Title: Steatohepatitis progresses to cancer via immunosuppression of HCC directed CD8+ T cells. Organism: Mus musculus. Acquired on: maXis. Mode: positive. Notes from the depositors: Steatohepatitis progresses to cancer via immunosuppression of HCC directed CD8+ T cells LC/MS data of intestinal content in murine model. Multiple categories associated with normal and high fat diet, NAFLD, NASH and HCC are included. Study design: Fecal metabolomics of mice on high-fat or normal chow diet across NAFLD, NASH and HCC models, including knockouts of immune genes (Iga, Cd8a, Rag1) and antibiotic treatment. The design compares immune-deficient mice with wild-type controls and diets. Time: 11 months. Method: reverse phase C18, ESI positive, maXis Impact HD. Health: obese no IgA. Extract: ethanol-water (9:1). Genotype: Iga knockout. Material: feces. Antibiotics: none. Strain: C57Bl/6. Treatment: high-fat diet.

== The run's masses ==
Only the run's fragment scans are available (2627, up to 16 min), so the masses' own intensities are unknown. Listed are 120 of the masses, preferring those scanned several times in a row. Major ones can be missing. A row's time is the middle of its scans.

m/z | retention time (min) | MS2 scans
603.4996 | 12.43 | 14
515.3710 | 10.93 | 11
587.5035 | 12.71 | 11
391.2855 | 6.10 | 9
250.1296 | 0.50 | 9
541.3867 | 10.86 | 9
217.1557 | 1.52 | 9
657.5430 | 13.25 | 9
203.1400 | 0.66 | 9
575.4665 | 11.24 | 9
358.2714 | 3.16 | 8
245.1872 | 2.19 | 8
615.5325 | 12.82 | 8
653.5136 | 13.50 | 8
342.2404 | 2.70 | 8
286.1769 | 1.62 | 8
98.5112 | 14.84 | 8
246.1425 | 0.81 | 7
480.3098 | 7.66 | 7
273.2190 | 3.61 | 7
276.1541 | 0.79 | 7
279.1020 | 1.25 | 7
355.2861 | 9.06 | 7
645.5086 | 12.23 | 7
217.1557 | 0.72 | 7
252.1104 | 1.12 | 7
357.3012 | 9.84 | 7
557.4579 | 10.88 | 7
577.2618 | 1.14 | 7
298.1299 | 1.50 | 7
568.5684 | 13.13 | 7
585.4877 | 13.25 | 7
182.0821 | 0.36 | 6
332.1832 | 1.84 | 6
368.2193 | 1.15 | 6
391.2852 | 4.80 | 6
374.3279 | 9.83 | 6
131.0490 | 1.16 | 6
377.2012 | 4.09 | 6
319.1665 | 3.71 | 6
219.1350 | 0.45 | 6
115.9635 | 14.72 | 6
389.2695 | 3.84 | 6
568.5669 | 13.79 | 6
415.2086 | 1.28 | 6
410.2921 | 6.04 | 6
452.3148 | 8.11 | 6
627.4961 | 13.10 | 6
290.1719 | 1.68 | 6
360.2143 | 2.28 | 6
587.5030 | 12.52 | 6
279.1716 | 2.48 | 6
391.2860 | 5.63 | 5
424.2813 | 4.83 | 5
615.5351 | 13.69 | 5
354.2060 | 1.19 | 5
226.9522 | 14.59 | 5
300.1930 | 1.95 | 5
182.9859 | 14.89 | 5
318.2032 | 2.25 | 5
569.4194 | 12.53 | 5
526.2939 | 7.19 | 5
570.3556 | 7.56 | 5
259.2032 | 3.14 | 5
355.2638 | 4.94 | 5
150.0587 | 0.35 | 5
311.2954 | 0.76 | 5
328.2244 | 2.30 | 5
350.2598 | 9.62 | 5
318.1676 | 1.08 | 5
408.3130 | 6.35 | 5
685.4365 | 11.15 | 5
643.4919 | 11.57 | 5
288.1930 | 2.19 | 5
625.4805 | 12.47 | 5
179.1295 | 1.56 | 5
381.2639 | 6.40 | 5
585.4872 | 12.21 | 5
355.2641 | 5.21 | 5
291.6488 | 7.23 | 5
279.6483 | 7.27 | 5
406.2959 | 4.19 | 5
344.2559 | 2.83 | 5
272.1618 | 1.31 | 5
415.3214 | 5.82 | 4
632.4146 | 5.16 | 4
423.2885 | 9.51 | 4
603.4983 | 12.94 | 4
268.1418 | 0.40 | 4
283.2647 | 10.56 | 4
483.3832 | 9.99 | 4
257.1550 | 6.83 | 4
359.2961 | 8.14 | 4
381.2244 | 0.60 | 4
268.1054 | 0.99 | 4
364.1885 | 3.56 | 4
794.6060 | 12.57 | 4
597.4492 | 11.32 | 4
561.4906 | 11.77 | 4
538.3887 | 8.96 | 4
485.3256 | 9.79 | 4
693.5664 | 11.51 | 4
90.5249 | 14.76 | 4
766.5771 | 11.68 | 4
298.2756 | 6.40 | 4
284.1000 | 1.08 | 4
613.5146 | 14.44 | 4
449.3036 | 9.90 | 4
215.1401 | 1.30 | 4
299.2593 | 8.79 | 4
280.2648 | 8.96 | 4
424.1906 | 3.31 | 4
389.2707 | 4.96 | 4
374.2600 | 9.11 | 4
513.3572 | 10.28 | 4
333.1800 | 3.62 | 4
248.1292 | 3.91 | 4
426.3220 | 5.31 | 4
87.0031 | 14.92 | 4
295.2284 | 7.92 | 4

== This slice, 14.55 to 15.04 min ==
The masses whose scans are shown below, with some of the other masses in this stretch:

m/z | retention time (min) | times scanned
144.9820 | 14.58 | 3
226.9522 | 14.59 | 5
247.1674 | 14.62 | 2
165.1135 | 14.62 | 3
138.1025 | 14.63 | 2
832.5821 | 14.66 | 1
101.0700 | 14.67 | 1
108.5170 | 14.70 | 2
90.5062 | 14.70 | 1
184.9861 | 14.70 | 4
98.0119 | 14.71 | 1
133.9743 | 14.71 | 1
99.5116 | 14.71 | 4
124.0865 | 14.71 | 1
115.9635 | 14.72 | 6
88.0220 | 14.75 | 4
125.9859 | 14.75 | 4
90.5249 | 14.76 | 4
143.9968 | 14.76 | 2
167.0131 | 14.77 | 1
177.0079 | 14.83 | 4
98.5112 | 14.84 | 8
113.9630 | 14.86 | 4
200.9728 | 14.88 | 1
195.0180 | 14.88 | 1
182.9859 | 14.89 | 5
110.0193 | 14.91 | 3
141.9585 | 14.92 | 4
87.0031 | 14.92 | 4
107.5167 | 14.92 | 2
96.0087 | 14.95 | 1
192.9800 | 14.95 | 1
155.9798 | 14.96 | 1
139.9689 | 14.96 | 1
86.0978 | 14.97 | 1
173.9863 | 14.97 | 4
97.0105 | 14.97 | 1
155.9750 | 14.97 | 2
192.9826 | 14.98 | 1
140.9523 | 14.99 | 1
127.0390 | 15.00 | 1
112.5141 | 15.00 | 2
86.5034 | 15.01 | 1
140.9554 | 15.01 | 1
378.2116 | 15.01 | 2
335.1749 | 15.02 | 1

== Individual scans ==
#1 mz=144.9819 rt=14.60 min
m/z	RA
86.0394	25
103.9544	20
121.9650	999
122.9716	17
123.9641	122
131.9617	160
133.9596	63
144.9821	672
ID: Likely inorganic or metal-containing ion.

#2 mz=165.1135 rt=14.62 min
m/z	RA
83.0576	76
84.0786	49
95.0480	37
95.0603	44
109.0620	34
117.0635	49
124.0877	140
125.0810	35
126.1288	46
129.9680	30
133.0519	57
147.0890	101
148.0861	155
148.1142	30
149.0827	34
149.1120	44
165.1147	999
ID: Composition C8H13N4+; not identified further. A better scan would help confirm this.

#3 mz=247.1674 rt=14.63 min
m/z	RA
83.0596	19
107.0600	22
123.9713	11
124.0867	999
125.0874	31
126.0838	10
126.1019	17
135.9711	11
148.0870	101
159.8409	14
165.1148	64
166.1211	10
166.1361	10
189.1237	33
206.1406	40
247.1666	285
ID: Tentative composition C12H19N6+.
Peak assignments: 247.1666: precursor; 148.0870: C8H10N3+ (loss of C4H9N3); 124.0867: C6H10N3+

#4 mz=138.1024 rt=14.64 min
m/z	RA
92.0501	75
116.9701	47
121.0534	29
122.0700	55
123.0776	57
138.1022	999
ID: Tentative composition C7H12N3+. A better scan would help confirm this.

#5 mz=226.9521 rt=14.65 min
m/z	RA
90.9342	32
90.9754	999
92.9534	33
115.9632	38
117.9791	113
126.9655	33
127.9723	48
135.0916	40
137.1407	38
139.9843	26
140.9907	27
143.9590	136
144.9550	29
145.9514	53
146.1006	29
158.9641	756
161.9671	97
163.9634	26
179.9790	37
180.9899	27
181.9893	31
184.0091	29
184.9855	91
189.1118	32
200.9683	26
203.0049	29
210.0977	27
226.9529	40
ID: Likely salt cluster ion.

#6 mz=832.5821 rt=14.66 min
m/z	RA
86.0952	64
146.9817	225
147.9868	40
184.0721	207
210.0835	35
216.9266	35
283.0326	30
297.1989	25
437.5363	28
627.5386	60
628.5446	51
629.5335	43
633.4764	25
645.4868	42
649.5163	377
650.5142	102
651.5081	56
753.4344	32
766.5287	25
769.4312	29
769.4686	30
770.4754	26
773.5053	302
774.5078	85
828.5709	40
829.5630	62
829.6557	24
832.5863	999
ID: A weak lead: PC 38:4, C46H84NO8P, [M+Na]+. A better scan would help confirm this.
Peak assignments: 832.5863: precursor; 773.5053: C43H75NaO8P+ (loss of C3H9N); 627.5386: C44H69NO+•; 146.9817: C2H5NaO4P+

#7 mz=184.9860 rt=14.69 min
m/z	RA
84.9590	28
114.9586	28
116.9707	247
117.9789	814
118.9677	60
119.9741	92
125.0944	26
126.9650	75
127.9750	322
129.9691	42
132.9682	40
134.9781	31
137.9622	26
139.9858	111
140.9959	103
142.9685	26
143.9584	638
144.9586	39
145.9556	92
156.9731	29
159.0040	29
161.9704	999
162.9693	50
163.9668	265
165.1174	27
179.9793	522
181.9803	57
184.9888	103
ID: Likely inorganic or metal-containing ion.

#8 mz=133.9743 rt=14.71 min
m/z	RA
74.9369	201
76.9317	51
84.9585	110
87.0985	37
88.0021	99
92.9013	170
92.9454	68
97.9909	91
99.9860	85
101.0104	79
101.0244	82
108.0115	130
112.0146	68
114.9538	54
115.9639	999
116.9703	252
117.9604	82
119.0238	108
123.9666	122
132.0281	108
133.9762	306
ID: Likely inorganic or metal-containing ion.

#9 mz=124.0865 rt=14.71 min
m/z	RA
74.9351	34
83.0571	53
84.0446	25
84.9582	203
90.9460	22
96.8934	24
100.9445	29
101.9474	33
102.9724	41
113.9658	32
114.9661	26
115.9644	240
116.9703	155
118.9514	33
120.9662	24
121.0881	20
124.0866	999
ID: Likely inorganic or metal-containing ion.

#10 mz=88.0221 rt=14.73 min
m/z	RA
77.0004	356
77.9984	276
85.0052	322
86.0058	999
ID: Composition C3H6NS+; not identified further. A better scan would help confirm this.

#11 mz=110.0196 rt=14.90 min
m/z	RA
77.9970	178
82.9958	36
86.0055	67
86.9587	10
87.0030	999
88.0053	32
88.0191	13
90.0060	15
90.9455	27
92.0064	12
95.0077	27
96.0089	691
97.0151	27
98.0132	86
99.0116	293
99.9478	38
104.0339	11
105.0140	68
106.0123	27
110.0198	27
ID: Likely inorganic or metal-containing ion.

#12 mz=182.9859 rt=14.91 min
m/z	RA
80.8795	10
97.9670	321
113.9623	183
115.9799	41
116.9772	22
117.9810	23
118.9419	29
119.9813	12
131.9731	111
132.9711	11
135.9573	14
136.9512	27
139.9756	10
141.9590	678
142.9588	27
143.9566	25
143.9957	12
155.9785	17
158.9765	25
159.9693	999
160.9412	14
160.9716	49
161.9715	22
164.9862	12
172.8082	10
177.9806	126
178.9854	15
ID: Likely inorganic or metal-containing ion.

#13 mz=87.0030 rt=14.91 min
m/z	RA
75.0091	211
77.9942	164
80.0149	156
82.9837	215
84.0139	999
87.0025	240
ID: Likely inorganic or metal-containing ion. A better scan would help confirm this.

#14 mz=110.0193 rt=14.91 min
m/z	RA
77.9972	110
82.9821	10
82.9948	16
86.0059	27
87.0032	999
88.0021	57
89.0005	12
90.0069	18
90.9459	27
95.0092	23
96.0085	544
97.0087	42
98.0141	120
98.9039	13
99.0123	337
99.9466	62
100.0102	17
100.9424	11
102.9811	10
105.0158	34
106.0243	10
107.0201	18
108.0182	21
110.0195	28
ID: Likely inorganic or metal-containing ion.

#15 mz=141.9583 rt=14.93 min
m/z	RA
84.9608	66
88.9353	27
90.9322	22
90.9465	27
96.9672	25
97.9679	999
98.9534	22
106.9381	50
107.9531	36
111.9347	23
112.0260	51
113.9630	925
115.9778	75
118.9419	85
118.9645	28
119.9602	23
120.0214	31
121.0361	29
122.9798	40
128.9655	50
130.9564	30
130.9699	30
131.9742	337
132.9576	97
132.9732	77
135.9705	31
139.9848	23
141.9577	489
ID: Likely inorganic or metal-containing ion.

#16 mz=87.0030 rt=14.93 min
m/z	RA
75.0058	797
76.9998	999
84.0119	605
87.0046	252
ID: Likely inorganic or metal-containing ion. A better scan would help confirm this.

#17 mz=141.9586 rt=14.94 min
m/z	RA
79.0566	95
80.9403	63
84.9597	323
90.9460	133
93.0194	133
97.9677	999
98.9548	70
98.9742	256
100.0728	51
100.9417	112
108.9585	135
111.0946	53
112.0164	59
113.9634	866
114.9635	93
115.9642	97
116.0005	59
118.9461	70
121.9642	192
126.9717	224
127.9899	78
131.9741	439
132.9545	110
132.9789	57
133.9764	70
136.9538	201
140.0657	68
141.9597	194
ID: Likely inorganic or metal-containing ion.

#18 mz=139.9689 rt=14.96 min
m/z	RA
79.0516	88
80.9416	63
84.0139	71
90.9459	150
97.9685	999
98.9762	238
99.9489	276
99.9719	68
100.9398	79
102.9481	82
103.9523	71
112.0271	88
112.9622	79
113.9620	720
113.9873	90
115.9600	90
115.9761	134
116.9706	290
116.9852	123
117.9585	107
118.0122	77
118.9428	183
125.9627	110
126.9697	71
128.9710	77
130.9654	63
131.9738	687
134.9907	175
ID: Likely inorganic or metal-containing ion.

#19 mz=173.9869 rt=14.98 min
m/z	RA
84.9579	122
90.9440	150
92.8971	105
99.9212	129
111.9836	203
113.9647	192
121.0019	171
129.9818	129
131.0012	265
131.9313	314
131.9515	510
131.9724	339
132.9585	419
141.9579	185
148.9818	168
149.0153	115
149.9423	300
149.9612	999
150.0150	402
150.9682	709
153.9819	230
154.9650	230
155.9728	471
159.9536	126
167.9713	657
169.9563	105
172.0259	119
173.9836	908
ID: Likely inorganic or metal-containing ion.

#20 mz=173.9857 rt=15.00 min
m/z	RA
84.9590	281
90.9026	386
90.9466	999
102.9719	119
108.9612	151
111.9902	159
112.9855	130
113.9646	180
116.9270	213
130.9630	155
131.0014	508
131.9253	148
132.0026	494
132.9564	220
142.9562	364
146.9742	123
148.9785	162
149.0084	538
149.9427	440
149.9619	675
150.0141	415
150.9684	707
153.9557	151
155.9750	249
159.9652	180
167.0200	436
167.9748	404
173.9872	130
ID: Likely inorganic or metal-containing ion.

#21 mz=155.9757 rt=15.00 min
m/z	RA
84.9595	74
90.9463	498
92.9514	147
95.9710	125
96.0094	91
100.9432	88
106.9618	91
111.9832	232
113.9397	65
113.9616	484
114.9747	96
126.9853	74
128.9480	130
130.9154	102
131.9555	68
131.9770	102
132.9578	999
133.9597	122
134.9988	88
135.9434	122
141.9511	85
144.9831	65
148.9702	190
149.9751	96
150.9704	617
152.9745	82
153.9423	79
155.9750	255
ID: Likely inorganic or metal-containing ion.

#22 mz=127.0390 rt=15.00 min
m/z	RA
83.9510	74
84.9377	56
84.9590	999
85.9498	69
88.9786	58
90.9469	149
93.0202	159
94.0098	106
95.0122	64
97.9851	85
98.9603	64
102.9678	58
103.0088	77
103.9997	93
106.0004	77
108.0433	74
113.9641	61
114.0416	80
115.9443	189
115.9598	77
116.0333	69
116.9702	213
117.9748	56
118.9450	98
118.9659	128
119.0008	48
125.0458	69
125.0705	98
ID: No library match. No formula scored well. Small ions: 95.0122 C5H3O2+.

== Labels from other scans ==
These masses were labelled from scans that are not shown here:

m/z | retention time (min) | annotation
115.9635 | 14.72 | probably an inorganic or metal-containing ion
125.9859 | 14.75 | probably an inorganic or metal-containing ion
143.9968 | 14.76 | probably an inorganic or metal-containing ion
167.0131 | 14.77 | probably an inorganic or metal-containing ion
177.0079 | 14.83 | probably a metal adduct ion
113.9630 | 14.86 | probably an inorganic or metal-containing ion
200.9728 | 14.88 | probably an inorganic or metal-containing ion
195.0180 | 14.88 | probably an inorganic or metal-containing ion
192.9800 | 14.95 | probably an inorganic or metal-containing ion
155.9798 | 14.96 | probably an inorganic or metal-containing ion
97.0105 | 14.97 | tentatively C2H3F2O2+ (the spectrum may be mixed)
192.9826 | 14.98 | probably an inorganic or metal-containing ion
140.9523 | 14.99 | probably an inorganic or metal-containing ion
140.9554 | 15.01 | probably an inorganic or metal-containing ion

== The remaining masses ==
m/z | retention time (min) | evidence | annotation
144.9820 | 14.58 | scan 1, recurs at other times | probably an inorganic or metal-containing ion (perhaps background, or a peak's tail)
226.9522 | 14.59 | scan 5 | probably a salt cluster ion
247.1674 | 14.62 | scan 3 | tentatively C12H19N6+
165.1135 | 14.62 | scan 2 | probably C8H13N4+
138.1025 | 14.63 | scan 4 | tentatively C7H12N3+
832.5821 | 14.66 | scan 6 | tentatively PC 38:4, C46H84NO8P [M+Na]+
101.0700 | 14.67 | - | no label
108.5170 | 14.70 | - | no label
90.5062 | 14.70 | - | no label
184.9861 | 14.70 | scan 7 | probably an inorganic or metal-containing ion
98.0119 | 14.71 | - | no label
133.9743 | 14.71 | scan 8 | probably an inorganic or metal-containing ion
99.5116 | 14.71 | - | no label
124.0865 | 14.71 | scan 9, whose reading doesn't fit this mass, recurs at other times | no label (perhaps background, or a peak's tail)
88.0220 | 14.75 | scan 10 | probably C3H6NS+
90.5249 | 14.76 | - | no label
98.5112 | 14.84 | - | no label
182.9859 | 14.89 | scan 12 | probably an inorganic or metal-containing ion
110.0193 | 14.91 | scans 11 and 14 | probably an inorganic or metal-containing ion
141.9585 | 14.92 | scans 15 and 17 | probably an inorganic or metal-containing ion
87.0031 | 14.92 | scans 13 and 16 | probably an inorganic or metal-containing ion
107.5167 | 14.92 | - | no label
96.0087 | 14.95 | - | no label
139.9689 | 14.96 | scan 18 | probably an inorganic or metal-containing ion
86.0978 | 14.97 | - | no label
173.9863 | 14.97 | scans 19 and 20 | probably an inorganic or metal-containing ion
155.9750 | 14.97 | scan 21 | probably an inorganic or metal-containing ion
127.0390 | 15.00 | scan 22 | no label
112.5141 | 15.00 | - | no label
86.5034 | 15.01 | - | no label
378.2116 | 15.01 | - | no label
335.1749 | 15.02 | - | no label